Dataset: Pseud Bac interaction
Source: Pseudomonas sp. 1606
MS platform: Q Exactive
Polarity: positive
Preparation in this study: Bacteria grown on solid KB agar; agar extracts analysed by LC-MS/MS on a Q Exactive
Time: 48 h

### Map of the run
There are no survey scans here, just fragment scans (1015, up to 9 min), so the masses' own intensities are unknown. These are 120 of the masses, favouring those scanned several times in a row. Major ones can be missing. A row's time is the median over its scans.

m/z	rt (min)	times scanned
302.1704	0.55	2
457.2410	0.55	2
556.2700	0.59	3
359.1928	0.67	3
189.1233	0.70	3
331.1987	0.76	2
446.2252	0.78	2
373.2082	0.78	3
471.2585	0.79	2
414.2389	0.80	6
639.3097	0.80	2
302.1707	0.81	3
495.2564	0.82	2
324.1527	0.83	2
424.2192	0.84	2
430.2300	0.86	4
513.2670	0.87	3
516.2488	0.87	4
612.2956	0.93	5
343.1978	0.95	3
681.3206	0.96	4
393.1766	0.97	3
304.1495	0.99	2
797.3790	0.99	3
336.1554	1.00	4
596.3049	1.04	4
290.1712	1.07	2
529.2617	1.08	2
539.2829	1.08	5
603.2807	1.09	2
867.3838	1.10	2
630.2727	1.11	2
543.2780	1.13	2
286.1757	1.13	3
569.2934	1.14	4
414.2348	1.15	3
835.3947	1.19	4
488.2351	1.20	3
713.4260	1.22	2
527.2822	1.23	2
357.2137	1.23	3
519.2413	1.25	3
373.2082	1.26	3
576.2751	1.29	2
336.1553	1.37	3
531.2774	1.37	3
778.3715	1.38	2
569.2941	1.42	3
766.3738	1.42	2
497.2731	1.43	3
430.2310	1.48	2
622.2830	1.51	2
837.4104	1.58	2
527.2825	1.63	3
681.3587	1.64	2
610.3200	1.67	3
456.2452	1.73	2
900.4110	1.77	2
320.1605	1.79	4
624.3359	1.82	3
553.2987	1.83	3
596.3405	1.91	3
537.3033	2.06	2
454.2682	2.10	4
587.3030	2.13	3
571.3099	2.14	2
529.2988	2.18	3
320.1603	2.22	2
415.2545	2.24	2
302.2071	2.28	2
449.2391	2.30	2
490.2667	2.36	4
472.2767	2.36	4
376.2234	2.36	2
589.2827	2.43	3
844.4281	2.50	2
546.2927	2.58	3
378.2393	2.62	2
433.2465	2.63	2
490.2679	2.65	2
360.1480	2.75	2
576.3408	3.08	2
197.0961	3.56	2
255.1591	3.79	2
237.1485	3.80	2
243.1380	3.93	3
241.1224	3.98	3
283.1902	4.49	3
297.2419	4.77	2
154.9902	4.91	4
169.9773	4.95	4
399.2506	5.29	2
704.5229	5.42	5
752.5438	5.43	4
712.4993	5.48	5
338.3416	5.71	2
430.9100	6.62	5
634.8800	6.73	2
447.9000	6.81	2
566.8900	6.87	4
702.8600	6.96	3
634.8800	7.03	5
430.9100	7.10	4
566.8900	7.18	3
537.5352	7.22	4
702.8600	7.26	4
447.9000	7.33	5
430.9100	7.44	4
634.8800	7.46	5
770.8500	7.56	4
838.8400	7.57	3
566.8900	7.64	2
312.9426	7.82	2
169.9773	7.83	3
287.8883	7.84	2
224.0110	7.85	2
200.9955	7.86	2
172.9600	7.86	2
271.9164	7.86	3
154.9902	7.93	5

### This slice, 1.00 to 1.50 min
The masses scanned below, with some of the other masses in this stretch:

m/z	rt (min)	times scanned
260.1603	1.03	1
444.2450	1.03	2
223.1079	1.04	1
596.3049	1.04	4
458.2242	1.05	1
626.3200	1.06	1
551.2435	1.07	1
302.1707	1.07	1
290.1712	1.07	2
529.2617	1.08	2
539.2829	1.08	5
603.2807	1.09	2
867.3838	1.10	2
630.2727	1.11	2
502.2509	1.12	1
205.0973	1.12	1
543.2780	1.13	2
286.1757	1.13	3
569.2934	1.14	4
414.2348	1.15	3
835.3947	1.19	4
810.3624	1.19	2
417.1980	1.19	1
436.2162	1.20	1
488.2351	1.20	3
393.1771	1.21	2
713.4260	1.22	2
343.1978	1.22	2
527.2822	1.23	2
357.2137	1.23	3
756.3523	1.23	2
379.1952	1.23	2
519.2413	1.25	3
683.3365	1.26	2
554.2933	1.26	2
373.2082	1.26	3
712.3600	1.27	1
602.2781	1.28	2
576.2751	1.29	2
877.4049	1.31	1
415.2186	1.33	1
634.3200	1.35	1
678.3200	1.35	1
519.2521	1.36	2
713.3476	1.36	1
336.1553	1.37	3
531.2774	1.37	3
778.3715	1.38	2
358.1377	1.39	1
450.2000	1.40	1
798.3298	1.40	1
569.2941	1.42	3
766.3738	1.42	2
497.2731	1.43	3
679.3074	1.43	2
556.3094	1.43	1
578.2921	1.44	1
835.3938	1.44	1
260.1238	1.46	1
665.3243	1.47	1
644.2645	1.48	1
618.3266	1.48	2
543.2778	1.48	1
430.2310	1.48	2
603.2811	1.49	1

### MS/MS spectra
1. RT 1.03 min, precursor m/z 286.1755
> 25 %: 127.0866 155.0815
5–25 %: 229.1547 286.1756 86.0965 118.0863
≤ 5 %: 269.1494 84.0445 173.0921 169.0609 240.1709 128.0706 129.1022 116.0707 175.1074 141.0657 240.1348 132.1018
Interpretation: C13H24N3O4+; most likely C13H23N3O4 as [M+H]+. No structure assigned. Likely class: Polypeptides.
Fragment ions: 86.0965: C5H12N+; 118.0863: C5H12NO2+; 127.0866: C6H11N2O+; 155.0815: C7H11N2O2+; 229.1547: C11H21N2O3+ (C2H3NO lost); 269.1494: C13H21N2O4+ (NH3 lost); 286.1756: C13H24N3O4+ precursor
Structure candidates for C13H23N3O4 [M+H]+, most likely first: Gly-Pro-Leu, CC(C)CC(NC(=O)C1CCCN1C(=O)CN)C(=O)O: 23%; Gly-Pro-Ile, CCC(C)C(NC(=O)C1CCCN1C(=O)CN)C(=O)O: 19%; none of these: 58%

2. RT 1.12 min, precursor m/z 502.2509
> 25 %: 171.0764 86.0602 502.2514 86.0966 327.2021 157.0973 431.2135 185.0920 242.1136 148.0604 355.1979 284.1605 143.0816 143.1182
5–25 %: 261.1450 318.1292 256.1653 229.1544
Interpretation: C21H36N5O9+; most likely C21H35N5O9 as [M+H]+. No structure assigned.
Fragment ions: 86.0602: C4H8NO+; 86.0966: C5H12N+; 143.0816: C6H11N2O2+; 143.1182: C7H15N2O+; 148.0604: C5H10NO4+; 157.0973: C7H13N2O2+; 171.0764: C7H11N2O3+; 185.0920: C8H13N2O3+; 229.1544: C11H21N2O3+; 242.1136: C10H16N3O4+; 256.1653: C12H22N3O3+; 261.1450: C11H21N2O5+; 284.1605: C13H22N3O4+; 318.1292: C12H20N3O7+; 355.1979: C16H27N4O5+; 431.2135: C18H31N4O8+ (C3H5NO lost); 502.2514: C21H36N5O9+ precursor

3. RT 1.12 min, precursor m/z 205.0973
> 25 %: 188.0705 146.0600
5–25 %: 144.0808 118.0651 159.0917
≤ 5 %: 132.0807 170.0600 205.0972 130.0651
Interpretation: Neutral formula C11H12N2O2 ([M+H]+); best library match Tryptophan, SMILES NC(Cc1c[nH]c2ccccc12)C(=O)O. The spectrum does not separate it from O=C(O)CNCc1c[nH]c2ccccc12. Belongs to Organoheterocyclic compounds > Indoles and derivatives.
Fragment ions: 118.0651: C8H8N+ (C3H5NO2 lost); 130.0651: C9H8N+ (C2H5NO2 lost); 132.0807: C9H10N+ (C2H3NO2 lost); 144.0808: C10H10N+ (CH3NO2 lost); 146.0600: C9H8NO+ (C2H5NO lost); 159.0917: C10H11N2+ (CH2O2 lost); 170.0600: C11H8NO+ (H2O + NH3 lost); 188.0705: C11H10NO2+ (NH3 lost); 205.0972: C11H13N2O2+ precursor

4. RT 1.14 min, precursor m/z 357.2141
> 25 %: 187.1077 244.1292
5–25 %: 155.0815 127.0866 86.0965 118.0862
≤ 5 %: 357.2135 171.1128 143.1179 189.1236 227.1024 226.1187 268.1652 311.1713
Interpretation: C16H29N4O5+; most likely C16H28N4O5 as [M+H]+. No structure assigned. Likely class: Polypeptides.
Fragment ions: 86.0965: C5H12N+; 118.0862: C5H12NO2+; 127.0866: C6H11N2O+; 155.0815: C7H11N2O2+; 187.1077: C8H15N2O3+; 244.1292: C10H18N3O4+; 357.2135: C16H29N4O5+ precursor
Structure candidates for C16H28N4O5 [M+H]+, most likely first: CC(C)CC(N)C(=O)NCC(=O)N1CCCC1C(=O)NC(C)C(=O)O (in silico): 9%; CCC(C)C(N)C(=O)NCC(=O)N1CCCC1C(=O)NC(C)C(=O)O (in silico): 8%; none of these: 83%

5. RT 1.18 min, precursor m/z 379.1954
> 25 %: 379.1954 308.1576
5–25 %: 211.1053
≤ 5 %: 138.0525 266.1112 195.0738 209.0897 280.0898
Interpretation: Comes out with scan 4, and the two masses fit one molecule, C16H28N4O5, as [M+H]+ there and [M+Na]+ here. That would make the ion C16H28N4NaO5+.
Fragment ions: 211.1053: C8H16N2NaO3+; 308.1576: C13H23N3NaO4+ (C3H5NO lost); 379.1954: C16H28N4NaO5+ precursor

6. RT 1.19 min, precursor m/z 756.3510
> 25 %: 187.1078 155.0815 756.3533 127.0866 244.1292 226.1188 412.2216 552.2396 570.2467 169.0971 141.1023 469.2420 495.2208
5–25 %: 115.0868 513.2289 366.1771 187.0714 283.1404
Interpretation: Tentative composition C31H50N9O13+.
Fragment ions: 115.0868: C5H11N2O+; 127.0866: C6H11N2O+; 141.1023: C7H13N2O+; 155.0815: C7H11N2O2+; 169.0971: C8H13N2O2+; 187.0714: C7H11N2O4+; 187.1078: C8H15N2O3+; 226.1188: C10H16N3O3+; 244.1292: C10H18N3O4+; 756.3533: C31H50N9O13+ precursor

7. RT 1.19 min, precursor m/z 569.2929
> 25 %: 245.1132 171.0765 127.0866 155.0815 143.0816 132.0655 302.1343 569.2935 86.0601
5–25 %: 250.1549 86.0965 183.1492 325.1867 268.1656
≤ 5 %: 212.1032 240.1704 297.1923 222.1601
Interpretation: Tentative composition C25H41N6O9+.
Fragment ions: 86.0601: C4H8NO+; 86.0965: C5H12N+; 127.0866: C6H11N2O+; 132.0655: C5H10NO3+; 143.0816: C6H11N2O2+; 155.0815: C7H11N2O2+; 171.0765: C7H11N2O3+; 183.1492: C10H19N2O+; 245.1132: C10H17N2O5+; 250.1549: C13H20N3O2+; 268.1656: C13H22N3O3+; 302.1343: C12H20N3O6+; 569.2935: C25H41N6O9+ precursor
Structure candidates for C25H40N6O9 [M+H]+, most likely first: CC(C)CC(NC(=O)C1CCCN1C(=O)CN)C(=O)NCC(=O)N1CC(O)CC1C(=O)N1CC(O)CC1C(=O)O (in silico): 14%; none of these: 86%

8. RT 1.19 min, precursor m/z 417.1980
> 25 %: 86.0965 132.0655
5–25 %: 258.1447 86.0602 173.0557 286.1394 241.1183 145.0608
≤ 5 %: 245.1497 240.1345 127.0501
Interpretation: C17H29N4O8+; most likely C17H28N4O8 as [M+H]+. No structure assigned. Likely class: Carboxylic acids and derivatives.
Fragment ions: 86.0602: C4H8NO+; 86.0965: C5H12N+; 132.0655: C5H10NO3+; 145.0608: C5H9N2O3+; 173.0557: C6H9N2O4+; 241.1183: C11H17N2O4+; 258.1447: C11H20N3O4+; 286.1394: C12H20N3O5+
Structure candidates for C17H28N4O8 [M+H]+, most likely first: CCC(C)C(NC(=O)C(CC(=O)O)NC(=O)CN)C(=O)N1CC(O)CC1C(=O)O (in silico): 15%; CC(C)CC(NC(=O)C(CC(=O)O)NC(=O)CN)C(=O)N1CC(O)CC1C(=O)O (in silico): 4%; none of these: 81%

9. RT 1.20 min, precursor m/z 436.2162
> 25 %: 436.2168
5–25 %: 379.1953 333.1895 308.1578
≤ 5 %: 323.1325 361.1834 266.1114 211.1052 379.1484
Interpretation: Composition C18H31N5NaO6+; not identified further. Likely class: Polypeptides. Possibly formed in the source.
Fragment ions: 211.1052: C8H16N2NaO3+; 266.1114: C10H17N3NaO4+; 323.1325: C12H20N4NaO5+; 333.1895: C15H26N4NaO3+; 361.1834: C16H26N4NaO4+ (C2H5NO2 lost); 379.1953: C16H28N4NaO5+ (C2H3NO lost); 436.2168: C18H31N5NaO6+ precursor

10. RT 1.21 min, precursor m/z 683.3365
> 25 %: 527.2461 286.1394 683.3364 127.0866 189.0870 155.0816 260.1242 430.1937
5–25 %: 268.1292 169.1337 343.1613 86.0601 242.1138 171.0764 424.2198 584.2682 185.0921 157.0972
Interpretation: C29H47N8O11+; most likely C29H46N8O11 as [M+H]+. No structure assigned.
Fragment ions: 86.0601: C4H8NO+; 127.0866: C6H11N2O+; 155.0816: C7H11N2O2+; 157.0972: C7H13N2O2+; 169.1337: C9H17N2O+; 171.0764: C7H11N2O3+; 185.0921: C8H13N2O3+; 189.0870: C7H13N2O4+; 242.1138: C10H16N3O4+; 260.1242: C10H18N3O5+; 268.1292: C12H18N3O4+; 286.1394: C12H20N3O5+; 424.2198: C19H30N5O6+; 430.1937: C17H28N5O8+; 527.2461: C22H35N6O9+; 584.2682: C24H38N7O10+ (C5H9NO lost); 683.3364: C29H47N8O11+ precursor

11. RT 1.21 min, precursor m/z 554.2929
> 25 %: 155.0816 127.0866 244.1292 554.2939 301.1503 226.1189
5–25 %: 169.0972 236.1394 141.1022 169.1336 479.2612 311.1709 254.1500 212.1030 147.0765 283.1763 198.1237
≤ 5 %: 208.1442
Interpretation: C24H40N7O8+; most likely C24H39N7O8 as [M+H]+. No structure assigned. Likely class: Polypeptides.
Fragment ions: 127.0866: C6H11N2O+; 141.1022: C7H13N2O+; 147.0765: C5H11N2O3+; 155.0816: C7H11N2O2+; 169.0972: C8H13N2O2+; 169.1336: C9H17N2O+; 198.1237: C9H16N3O2+; 208.1442: C11H18N3O+; 212.1030: C9H14N3O3+; 226.1189: C10H16N3O3+; 236.1394: C12H18N3O2+; 244.1292: C10H18N3O4+; 254.1500: C12H20N3O3+; 301.1503: C12H21N4O5+; 479.2612: C22H35N6O6+ (C2H5NO2 lost); 554.2939: C24H40N7O8+ precursor
Structure candidates for C24H39N7O8 [M+H]+, most likely first: CC(NC(=O)C1CCCN1C(=O)CNC(=O)C(NC(=O)C1CCCN1C(=O)CN)C(C)C)C(=O)NCC(=O)O (in silico): 13%; none of these: 87%

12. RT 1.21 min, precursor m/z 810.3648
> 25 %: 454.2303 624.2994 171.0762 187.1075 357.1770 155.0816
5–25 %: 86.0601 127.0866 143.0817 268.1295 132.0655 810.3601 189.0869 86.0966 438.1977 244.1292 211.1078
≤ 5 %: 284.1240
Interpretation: C34H52N9O14+; most likely C34H51N9O14 as [M+H]+. No structure assigned.
Fragment ions: 86.0601: C4H8NO+; 86.0966: C5H12N+; 127.0866: C6H11N2O+; 132.0655: C5H10NO3+; 143.0817: C6H11N2O2+; 155.0816: C7H11N2O2+; 171.0762: C7H11N2O3+; 187.1075: C8H15N2O3+; 189.0869: C7H13N2O4+; 211.1078: C10H15N2O3+; 244.1292: C10H18N3O4+; 284.1240: C12H18N3O5+; 810.3601: C34H52N9O14+ precursor
Structure candidates for C34H51N9O14 [M+H]+, most likely first: CC(NC(=O)C1CCCN1C(=O)CNC(=O)C1CC(O)CN1C(=O)C1CCCN1C(=O)CNC(=O)C1CC(O)CN1C(=O)C(CCC(=O)O)NC(=O)CN)C(=O)O (in silico): 14%; none of these: 86%

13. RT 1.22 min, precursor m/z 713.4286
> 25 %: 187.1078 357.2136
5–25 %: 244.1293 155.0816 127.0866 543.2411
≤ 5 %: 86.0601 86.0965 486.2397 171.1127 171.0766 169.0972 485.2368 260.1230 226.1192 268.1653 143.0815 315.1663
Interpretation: Fragments with one fitting formula: 155.0816 C7H11N2O2+, 127.0866 C6H11N2O+. Formula candidates: C30H61N6O13+, score 0.36. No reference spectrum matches.

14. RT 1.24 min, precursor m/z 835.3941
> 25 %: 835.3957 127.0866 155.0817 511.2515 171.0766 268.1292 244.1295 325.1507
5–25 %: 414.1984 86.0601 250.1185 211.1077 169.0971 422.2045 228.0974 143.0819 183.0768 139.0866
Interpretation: C36H55N10O13+; most likely C36H54N10O13 as [M+H]+. No structure assigned.
Fragment ions: 86.0601: C4H8NO+; 127.0866: C6H11N2O+; 139.0866: C7H11N2O+; 143.0819: C6H11N2O2+; 155.0817: C7H11N2O2+; 169.0971: C8H13N2O2+; 171.0766: C7H11N2O3+; 183.0768: C8H11N2O3+; 211.1077: C10H15N2O3+; 228.0974: C9H14N3O4+; 244.1295: C10H18N3O4+; 250.1185: C12H16N3O3+; 268.1292: C12H18N3O4+; 835.3957: C36H55N10O13+ precursor
Structure candidates for C36H54N10O13 [M+H]+, most likely first: CC(NC(=O)C1CCCN1C(=O)CNC(=O)C1CC(O)CN1C(=O)C1CCCN1C(=O)CNC(=O)C1CC(O)CN1C(=O)C1CCCN1C(=O)CN)C(=O)NCC(=O)O (in silico): 18%; none of these: 82%

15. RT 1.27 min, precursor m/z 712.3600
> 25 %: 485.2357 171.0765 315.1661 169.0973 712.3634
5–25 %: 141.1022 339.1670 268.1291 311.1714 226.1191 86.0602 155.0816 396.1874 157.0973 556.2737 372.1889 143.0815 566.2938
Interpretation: Fragments with one fitting formula: 171.0765 C7H11N2O3+, 169.0973 C8H13N2O2+, 157.0973 C7H13N2O2+, 155.0816 C7H11N2O2+, 143.0815 C6H11N2O2+, 141.1022 C7H13N2O+, 86.0602 C4H8NO+. Formula candidates: C29H54N5O15+, score 0.14. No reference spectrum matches.

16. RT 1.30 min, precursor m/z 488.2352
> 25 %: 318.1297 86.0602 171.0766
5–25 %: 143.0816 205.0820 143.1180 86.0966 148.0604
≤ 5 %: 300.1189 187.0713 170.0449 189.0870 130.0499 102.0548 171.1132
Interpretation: [M+H]+ of C20H33N5O9; a weak lead is CC(C)CC(NC(=O)CN)C(=O)N1CC(O)CC1C(=O)NCC(=O)NC(CCC(=O)O)C(=O)O or something close to it. Likely class: Carboxylic acids and derivatives.
Fragment ions: 86.0602: C4H8NO+; 86.0966: C5H12N+; 143.0816: C6H11N2O2+; 143.1180: C7H15N2O+; 148.0604: C5H10NO4+; 171.0766: C7H11N2O3+; 205.0820: C7H13N2O5+; 318.1297: C12H20N3O7+
Structure candidates for C20H33N5O9 [M+H]+, most likely first: CC(C)CC(NC(=O)CN)C(=O)N1CC(O)CC1C(=O)NCC(=O)NC(CCC(=O)O)C(=O)O: 41%; CCC(C)C(NC(=O)CN)C(=O)N1CC(O)CC1C(=O)NCC(=O)NC(CCC(=O)O)C(=O)O (in silico): 4%; none of these: 55%

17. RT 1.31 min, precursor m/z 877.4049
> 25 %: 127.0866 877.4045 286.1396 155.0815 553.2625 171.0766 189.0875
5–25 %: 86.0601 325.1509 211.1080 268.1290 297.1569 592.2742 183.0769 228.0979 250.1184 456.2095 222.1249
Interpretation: [M+H]+ of C38H56N10O14; a weak lead is NCC(=O)N1CCCC1C(=O)N1CC(O)CC1C(=O)NCC(=O)N1CCCC1C(=O)N1CC(O)CC1C(=O)NCC(=O)N1CCCC1C(=O)N1CC(O)CC1C(=O)NCC(=O)O or something close to it. Likely class: Polypeptides.
Fragment ions: 86.0601: C4H8NO+; 127.0866: C6H11N2O+; 155.0815: C7H11N2O2+; 171.0766: C7H11N2O3+; 183.0769: C8H11N2O3+; 211.1080: C10H15N2O3+; 228.0979: C9H14N3O4+; 250.1184: C12H16N3O3+; 268.1290: C12H18N3O4+; 286.1396: C12H20N3O5+; 877.4045: C38H57N10O14+ precursor
Structure candidates for C38H56N10O14 [M+H]+, most likely first: NCC(=O)N1CCCC1C(=O)N1CC(O)CC1C(=O)NCC(=O)N1CCCC1C(=O)N1CC(O)CC1C(=O)NCC(=O)N1CCCC1C(=O)N1CC(O)CC1C(=O)NCC(=O)O: 38%; NCC(=O)N1CC(O)CC1C(=O)N1CCCC1C(=O)NCC(=O)N1CC(O)CC1C(=O)N1CCCC1C(=O)NCC(=O)N1CC(O)CC1C(=O)N1CCCC1C(=O)NCC(=O)O: 12%; none of these: 50%

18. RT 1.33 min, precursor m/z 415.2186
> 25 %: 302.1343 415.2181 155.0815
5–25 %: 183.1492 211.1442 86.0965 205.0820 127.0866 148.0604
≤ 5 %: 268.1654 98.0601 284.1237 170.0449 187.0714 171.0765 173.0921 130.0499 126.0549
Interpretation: C18H31N4O7+; most likely C18H30N4O7 as [M+H]+. No structure assigned. Likely class: Polypeptides.
Fragment ions: 86.0965: C5H12N+; 127.0866: C6H11N2O+; 148.0604: C5H10NO4+; 155.0815: C7H11N2O2+; 183.1492: C10H19N2O+; 205.0820: C7H13N2O5+; 211.1442: C11H19N2O2+; 302.1343: C12H20N3O6+; 415.2181: C18H31N4O7+ precursor
Structure candidates for C18H30N4O7 [M+H]+, most likely first: CCC(C)C(N)C(=O)N1CCCC1C(=O)NCC(=O)NC(CCC(=O)O)C(=O)O (in silico): 7%; CC(C)CC(N)C(=O)N1CCCC1C(=O)NCC(=O)NC(CCC(=O)O)C(=O)O (in silico): 6%; none of these: 87%

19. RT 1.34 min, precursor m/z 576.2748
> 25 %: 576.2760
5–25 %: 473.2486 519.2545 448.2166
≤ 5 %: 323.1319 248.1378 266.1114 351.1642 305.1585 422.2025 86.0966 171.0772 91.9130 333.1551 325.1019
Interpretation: Appears at about the same time as scan 11, and together they fit one molecule, C24H39N7O8, as [M+H]+ there and [M+Na]+ here. The ion is then C24H39N7NaO8+.
Fragment ions: 86.0966: C5H12N+; 266.1114: C10H17N3NaO4+; 351.1642: C14H24N4NaO5+; 473.2486: C21H34N6NaO5+; 576.2760: C24H39N7NaO8+ precursor

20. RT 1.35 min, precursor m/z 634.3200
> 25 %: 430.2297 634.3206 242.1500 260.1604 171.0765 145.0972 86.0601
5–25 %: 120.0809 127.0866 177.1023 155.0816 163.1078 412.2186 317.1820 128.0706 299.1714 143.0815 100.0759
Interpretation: C29H44N7O9+; most likely C29H43N7O9 as [M+H]+. No structure assigned. Likely class: Carboxylic acids and derivatives.
Fragment ions: 86.0601: C4H8NO+; 100.0759: C5H10NO+; 120.0809: C8H10N+; 127.0866: C6H11N2O+; 128.0706: C6H10NO2+; 143.0815: C6H11N2O2+; 145.0972: C6H13N2O2+; 155.0816: C7H11N2O2+; 163.1078: C6H15N2O3+; 171.0765: C7H11N2O3+; 177.1023: C10H13N2O+; 242.1500: C11H20N3O3+; 260.1604: C11H22N3O4+; 317.1820: C13H25N4O5+; 412.2186: C18H30N5O6+; 430.2297: C18H32N5O7+; 634.3206: C29H44N7O9+ precursor

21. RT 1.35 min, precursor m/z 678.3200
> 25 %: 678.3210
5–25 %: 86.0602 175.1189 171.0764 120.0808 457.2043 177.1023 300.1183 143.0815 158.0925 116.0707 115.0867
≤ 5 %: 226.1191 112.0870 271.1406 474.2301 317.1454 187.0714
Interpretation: C29H44N9O10+; most likely C29H43N9O10 as [M+H]+. No structure assigned. Likely class: Carboxylic acids and derivatives.
Fragment ions: 86.0602: C4H8NO+; 112.0870: C5H10N3+; 115.0867: C5H11N2O+; 116.0707: C5H10NO2+; 120.0808: C8H10N+; 143.0815: C6H11N2O2+; 158.0925: C6H12N3O2+; 171.0764: C7H11N2O3+; 175.1189: C6H15N4O2+; 177.1023: C10H13N2O+; 187.0714: C7H11N2O4+; 226.1191: C10H16N3O3+; 300.1183: C12H18N3O6+; 457.2043: C18H29N6O8+; 474.2301: C18H32N7O8+; 678.3210: C29H44N9O10+ precursor
Structure candidates for C29H43N9O10 [M+H]+, most likely first: NCC(=O)NC(Cc1ccccc1)C(=O)N1CC(O)CC1C(=O)NCC(=O)NC(CCC(=O)O)C(=O)NC(CCCN=C(N)N)C(=O)O: 16%; none of these: 84%

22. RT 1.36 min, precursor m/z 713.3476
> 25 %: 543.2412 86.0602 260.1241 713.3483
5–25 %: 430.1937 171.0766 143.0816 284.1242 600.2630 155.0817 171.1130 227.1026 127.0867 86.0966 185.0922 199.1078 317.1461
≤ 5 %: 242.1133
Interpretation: Fragments with one fitting formula: 171.1130 C8H15N2O2+, 171.0766 C7H11N2O3+, 155.0817 C7H11N2O2+, 143.0816 C6H11N2O2+, 127.0867 C6H11N2O+, 86.0966 C5H12N+, 86.0602 C4H8NO+. Formula: undetermined. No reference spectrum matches.

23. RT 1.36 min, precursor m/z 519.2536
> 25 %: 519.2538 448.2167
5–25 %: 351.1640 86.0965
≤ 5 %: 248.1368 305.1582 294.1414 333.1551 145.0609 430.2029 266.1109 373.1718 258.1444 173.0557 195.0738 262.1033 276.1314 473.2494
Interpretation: C22H36N6NaO7+; most likely C22H36N6O7 as [M+Na]+. No structure assigned. Likely class: Polypeptides. This scan alone may not settle the call.
Fragment ions: 86.0965: C5H12N+; 248.1368: C11H19N3NaO2+; 351.1640: C14H24N4NaO5+; 448.2167: C19H31N5NaO6+ (C3H5NO lost); 519.2538: C22H36N6NaO7+ precursor
Structure candidates for C22H36N6O7 [M+Na]+, most likely first: CC(NC(=O)C1CCCN1C(=O)CNC(=O)C(NC(=O)C1CCCN1C(=O)CN)C(C)C)C(=O)O: 31%; none of these: 69%

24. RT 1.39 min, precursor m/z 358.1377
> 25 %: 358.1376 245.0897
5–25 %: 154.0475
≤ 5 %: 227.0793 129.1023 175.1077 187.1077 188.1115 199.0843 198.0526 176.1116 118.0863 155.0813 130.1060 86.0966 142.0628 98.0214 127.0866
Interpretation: C16H21N3NaO5+; most likely C16H21N3O5 as [M+Na]+. No structure assigned. Likely class: Carboxylic acids and derivatives. This ion alone may not settle the call.
Fragment ions: 129.1023: C6H13N2O+; 154.0475: C5H9NNaO3+; 175.1077: C7H15N2O3+; 187.1077: C8H15N2O3+; 227.0793: C11H12N2NaO2+; 245.0897: C11H14N2NaO3+; 358.1376: C16H21N3NaO5+ precursor

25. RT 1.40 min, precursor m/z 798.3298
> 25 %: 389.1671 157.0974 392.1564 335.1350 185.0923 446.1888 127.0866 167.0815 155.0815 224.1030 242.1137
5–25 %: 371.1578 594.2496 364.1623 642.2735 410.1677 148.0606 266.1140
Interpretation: Fragments with one fitting formula: 167.0815 C8H11N2O2+, 157.0974 C7H13N2O2+, 155.0815 C7H11N2O2+, 148.0606 C5H10NO4+, 127.0866 C6H11N2O+. Formula: undetermined. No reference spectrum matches.

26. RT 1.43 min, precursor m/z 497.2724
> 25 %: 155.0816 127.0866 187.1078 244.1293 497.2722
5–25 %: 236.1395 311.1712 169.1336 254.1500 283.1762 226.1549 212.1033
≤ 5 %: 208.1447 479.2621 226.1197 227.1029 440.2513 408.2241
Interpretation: Likely CC(NC(=O)C1CCCN1C(=O)CNC(=O)C(NC(=O)C1CCCN1C(=O)CN)C(C)C)C(=O)O or a close isomer (C22H36N6O7, [M+H]+). Likely class: Polypeptides.
Fragment ions: 127.0866: C6H11N2O+; 155.0816: C7H11N2O2+; 169.1336: C9H17N2O+; 187.1078: C8H15N2O3+; 208.1447: C11H18N3O+; 212.1033: C9H14N3O3+; 226.1549: C11H20N3O2+; 236.1395: C12H18N3O2+; 244.1293: C10H18N3O4+; 254.1500: C12H20N3O3+; 311.1712: C14H23N4O4+; 497.2722: C22H37N6O7+ precursor

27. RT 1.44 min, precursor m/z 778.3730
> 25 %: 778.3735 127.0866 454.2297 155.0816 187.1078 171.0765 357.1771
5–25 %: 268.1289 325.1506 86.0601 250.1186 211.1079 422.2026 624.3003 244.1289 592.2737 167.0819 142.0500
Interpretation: C34H52N9O12+; most likely C34H51N9O12 as [M+H]+. No structure assigned. Likely class: Polypeptides.
Fragment ions: 86.0601: C4H8NO+; 127.0866: C6H11N2O+; 142.0500: C6H8NO3+; 155.0816: C7H11N2O2+; 167.0819: C8H11N2O2+; 171.0765: C7H11N2O3+; 187.1078: C8H15N2O3+; 211.1079: C10H15N2O3+; 244.1289: C10H18N3O4+; 250.1186: C12H16N3O3+; 268.1289: C12H18N3O4+; 778.3735: C34H52N9O12+ precursor
Structure candidates for C34H51N9O12 [M+H]+, most likely first: CC(NC(=O)C1CCCN1C(=O)CNC(=O)C1CC(O)CN1C(=O)C1CCCN1C(=O)CNC(=O)C1CC(O)CN1C(=O)C1CCCN1C(=O)CN)C(=O)O (in silico): 18%; none of these: 82%

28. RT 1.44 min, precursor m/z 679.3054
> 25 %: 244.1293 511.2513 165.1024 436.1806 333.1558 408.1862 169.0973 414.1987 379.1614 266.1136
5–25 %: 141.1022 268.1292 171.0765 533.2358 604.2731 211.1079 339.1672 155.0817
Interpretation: C29H43N8O11+; most likely C29H42N8O11 as [M+H]+. No structure assigned.
Fragment ions: 141.1022: C7H13N2O+; 155.0817: C7H11N2O2+; 165.1024: C9H13N2O+; 169.0973: C8H13N2O2+; 171.0765: C7H11N2O3+; 211.1079: C10H15N2O3+; 244.1293: C10H18N3O4+; 266.1136: C12H16N3O4+; 268.1292: C12H18N3O4+; 408.1862: C17H30NO10+; 511.2513: C22H35N6O8+; 533.2358: C24H33N6O8+; 604.2731: C27H38N7O9+ (C2H5NO2 lost)

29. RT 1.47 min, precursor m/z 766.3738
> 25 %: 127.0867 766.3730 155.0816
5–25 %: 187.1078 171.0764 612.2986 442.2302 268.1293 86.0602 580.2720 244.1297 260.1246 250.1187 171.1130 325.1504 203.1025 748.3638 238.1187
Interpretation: C33H52N9O12+; most likely C33H51N9O12 as [M+H]+. No structure assigned. Likely class: Polypeptides.
Fragment ions: 86.0602: C4H8NO+; 127.0867: C6H11N2O+; 155.0816: C7H11N2O2+; 171.0764: C7H11N2O3+; 171.1130: C8H15N2O2+; 187.1078: C8H15N2O3+; 203.1025: C8H15N2O4+; 238.1187: C11H16N3O3+; 250.1187: C12H16N3O3+; 268.1293: C12H18N3O4+; 580.2720: C25H38N7O9+; 612.2986: C26H42N7O10+; 748.3638: C33H50N9O11+ (H2O lost); 766.3730: C33H52N9O12+ precursor

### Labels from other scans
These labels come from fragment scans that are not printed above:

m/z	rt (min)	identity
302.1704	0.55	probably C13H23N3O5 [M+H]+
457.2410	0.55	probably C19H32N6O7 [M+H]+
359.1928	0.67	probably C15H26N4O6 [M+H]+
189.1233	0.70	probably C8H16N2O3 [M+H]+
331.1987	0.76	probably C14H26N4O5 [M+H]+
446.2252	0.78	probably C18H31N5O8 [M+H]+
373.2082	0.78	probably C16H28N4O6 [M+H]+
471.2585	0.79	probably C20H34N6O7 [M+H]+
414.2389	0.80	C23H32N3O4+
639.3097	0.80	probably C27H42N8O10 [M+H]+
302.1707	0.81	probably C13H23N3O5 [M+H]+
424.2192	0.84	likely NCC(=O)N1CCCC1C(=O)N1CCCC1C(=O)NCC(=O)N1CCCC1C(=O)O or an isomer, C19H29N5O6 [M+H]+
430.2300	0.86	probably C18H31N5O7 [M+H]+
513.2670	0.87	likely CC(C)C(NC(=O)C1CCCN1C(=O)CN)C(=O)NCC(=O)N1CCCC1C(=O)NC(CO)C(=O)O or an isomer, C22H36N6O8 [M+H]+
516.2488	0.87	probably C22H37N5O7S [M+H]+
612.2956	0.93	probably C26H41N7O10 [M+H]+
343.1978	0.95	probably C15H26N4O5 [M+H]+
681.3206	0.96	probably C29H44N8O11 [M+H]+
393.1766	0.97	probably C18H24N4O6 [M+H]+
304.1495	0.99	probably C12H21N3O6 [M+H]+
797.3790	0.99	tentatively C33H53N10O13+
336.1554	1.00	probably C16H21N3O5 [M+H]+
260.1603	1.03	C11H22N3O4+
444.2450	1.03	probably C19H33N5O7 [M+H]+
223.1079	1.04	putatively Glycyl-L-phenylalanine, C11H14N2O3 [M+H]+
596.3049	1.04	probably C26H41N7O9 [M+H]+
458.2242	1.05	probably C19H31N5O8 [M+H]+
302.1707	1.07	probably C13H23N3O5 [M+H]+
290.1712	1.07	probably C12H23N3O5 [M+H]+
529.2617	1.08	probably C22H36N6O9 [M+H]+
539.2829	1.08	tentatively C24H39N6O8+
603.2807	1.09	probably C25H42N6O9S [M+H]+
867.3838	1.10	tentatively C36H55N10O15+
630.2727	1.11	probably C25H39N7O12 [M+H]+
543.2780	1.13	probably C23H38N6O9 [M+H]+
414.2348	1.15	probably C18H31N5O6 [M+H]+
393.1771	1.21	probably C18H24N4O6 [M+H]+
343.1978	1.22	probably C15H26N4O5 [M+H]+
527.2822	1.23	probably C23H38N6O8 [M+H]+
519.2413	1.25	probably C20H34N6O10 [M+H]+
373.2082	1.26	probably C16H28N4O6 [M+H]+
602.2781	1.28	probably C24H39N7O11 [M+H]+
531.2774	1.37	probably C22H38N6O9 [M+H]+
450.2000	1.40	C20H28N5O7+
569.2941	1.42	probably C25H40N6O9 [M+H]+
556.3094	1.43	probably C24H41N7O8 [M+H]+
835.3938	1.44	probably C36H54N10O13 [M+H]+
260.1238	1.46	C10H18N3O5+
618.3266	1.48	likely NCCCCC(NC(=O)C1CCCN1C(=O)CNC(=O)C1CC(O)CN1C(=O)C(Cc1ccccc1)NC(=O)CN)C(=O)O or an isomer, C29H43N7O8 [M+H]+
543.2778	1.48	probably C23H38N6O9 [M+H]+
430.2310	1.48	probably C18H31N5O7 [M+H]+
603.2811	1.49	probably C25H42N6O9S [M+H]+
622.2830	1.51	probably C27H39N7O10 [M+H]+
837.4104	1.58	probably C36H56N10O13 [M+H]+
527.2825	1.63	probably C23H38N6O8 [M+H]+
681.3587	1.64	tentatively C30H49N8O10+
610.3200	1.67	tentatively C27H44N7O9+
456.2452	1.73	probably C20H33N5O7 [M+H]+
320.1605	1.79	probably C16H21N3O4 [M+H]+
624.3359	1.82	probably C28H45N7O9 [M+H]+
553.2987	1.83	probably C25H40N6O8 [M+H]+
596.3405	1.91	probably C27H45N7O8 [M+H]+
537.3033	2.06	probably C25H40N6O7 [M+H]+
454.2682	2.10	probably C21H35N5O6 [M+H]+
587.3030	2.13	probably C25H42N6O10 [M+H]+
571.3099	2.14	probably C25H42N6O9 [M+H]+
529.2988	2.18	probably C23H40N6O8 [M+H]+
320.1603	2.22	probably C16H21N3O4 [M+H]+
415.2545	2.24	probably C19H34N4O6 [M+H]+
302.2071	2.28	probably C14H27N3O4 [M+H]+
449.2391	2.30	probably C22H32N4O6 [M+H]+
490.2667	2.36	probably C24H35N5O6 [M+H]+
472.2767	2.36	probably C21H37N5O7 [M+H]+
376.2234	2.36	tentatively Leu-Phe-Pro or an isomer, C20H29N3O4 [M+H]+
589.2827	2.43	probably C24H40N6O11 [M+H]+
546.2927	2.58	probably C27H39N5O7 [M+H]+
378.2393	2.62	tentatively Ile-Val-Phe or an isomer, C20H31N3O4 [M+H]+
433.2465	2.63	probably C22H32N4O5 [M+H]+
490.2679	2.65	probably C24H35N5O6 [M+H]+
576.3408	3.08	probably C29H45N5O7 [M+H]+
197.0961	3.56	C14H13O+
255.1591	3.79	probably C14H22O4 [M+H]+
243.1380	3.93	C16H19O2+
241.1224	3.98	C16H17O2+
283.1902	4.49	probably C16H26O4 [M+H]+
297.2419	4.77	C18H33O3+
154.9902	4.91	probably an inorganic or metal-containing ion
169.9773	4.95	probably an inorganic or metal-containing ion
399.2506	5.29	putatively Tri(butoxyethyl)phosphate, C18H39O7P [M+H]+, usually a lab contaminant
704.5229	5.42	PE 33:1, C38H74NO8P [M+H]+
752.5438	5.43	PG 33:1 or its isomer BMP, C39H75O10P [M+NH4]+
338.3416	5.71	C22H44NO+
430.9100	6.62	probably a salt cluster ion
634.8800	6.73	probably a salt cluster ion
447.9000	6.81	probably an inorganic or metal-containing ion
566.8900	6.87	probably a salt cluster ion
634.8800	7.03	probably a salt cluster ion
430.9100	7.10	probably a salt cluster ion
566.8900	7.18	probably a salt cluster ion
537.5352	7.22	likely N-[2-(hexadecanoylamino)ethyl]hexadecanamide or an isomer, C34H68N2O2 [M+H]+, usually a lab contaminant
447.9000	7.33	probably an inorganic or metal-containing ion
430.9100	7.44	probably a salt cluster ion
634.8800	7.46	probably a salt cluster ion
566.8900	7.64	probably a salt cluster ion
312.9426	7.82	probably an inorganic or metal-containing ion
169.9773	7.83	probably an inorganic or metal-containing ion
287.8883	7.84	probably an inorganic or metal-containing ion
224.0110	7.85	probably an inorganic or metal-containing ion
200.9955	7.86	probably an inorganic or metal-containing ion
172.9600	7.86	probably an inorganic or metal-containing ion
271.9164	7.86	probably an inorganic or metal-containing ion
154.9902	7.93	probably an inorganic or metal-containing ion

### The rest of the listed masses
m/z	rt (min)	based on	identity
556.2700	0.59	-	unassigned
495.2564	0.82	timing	probably [M+H-H2O]+ of the molecule that gives 513.2670 (C22H36N6O8)
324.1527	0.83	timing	probably [M+Na]+ of the molecule that gives 302.1707 (C13H23N3O5)
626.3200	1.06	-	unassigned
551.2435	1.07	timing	probably [M+Na]+ of the molecule that gives 529.2617 (C22H36N6O9)
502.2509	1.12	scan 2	probably C21H35N5O9 [M+H]+
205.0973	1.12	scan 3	putatively Tryptophan or an isomer, C11H12N2O2 [M+H]+
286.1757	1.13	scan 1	probably C13H23N3O4 [M+H]+
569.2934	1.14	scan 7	tentatively C25H41N6O9+
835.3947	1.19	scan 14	probably C36H54N10O13 [M+H]+
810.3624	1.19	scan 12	probably C34H51N9O14 [M+H]+
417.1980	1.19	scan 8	probably C17H28N4O8 [M+H]+
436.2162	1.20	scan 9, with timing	probably [M+Na]+ of the molecule that gives 414.2348 (C18H31N5O6)
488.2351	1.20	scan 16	tentatively CC(C)CC(NC(=O)CN)C(=O)N1CC(O)CC1C(=O)NCC(=O)NC(CCC(=O)O)C(=O)O or an isomer, C20H33N5O9 [M+H]+
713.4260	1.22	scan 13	unassigned
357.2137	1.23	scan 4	probably C16H28N4O5 [M+H]+
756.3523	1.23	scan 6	tentatively C31H50N9O13+
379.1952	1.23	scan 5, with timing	probably [M+Na]+ of the molecule that gives 357.2137 (C16H28N4O5)
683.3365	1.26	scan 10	probably C29H46N8O11 [M+H]+
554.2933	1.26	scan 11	probably C24H39N7O8 [M+H]+
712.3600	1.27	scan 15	unassigned
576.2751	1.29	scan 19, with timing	probably [M+Na]+ of the molecule that gives 554.2933 (C24H39N7O8)
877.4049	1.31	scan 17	tentatively NCC(=O)N1CCCC1C(=O)N1CC(O)CC1C(=O)NCC(=O)N1CCCC1C(=O)N1CC(O)CC1C(=O)NCC(=O)N1CCCC1C(=O)N1CC(O)CC1C(=O)NCC(=O)O or an isomer, C38H56N10O14 [M+H]+
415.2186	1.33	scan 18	probably C18H30N4O7 [M+H]+
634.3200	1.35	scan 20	probably C29H43N7O9 [M+H]+
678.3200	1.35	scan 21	probably C29H43N9O10 [M+H]+
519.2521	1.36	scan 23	probably C22H36N6O7 [M+Na]+
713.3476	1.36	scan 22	unassigned
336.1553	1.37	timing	probably [M+H]+ of the molecule that gives 358.1377 (C16H21N3O5)
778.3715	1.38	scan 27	probably C34H51N9O12 [M+H]+
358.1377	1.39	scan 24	probably C16H21N3O5 [M+Na]+
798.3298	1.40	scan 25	unassigned
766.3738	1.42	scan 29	probably C33H51N9O12 [M+H]+
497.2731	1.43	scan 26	likely CC(NC(=O)C1CCCN1C(=O)CNC(=O)C(NC(=O)C1CCCN1C(=O)CN)C(C)C)C(=O)O or an isomer, C22H36N6O7 [M+H]+
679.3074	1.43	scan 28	probably C29H42N8O11 [M+H]+
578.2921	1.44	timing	probably [M+Na]+ of the molecule that gives 556.3094 (C24H41N7O8)
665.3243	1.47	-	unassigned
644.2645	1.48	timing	probably [M+Na]+ of the molecule that gives 622.2830 (C27H39N7O10)
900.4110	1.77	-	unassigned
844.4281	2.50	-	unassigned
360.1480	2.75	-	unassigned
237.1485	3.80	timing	probably [M+H-H2O]+ of the molecule that gives 255.1591 (C14H22O4)
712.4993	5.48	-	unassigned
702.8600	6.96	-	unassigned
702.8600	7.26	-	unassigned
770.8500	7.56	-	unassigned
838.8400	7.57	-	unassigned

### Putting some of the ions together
- At 0.81 min, 2 masses probably come from one molecule, C13H23N3O5: 302.1707 [M+H]+ and 324.1527 [M+Na]+.
- At 0.87 min, 2 masses probably come from one molecule, likely CC(C)C(NC(=O)C1CCCN1C(=O)CN)C(=O)NCC(=O)N1CCCC1C(=O)NC(CO)C(=O)O or an isomer (C22H36N6O8): 513.2670 [M+H]+ and 495.2564 [M+H-H2O]+.
- At 1.08 min, 2 masses probably come from one molecule, C22H36N6O9: 529.2617 [M+H]+ and 551.2435 [M+Na]+.
- At 1.15 min, 2 masses probably come from one molecule, C18H31N5O6: 414.2348 [M+H]+ and 436.2162 [M+Na]+.
- At 1.23 min, 2 masses probably come from one molecule, C16H28N4O5: 357.2137 [M+H]+ and 379.1952 [M+Na]+.
- At 1.26 min, 2 masses probably come from one molecule, C24H39N7O8: 554.2933 [M+H]+ and 576.2751 [M+Na]+.
- At 1.39 min, 2 masses probably come from one molecule, C16H21N3O5: 358.1377 [M+Na]+ and 336.1553 [M+H]+.
- At 1.43 min, 2 masses probably come from one molecule, C24H41N7O8: 556.3094 [M+H]+ and 578.2921 [M+Na]+.
- At 1.51 min, 2 masses probably come from one molecule, C27H39N7O10: 622.2830 [M+H]+ and 644.2645 [M+Na]+.
- At 3.79 min, 2 masses probably come from one molecule, C14H22O4: 255.1591 [M+H]+ and 237.1485 [M+H-H2O]+.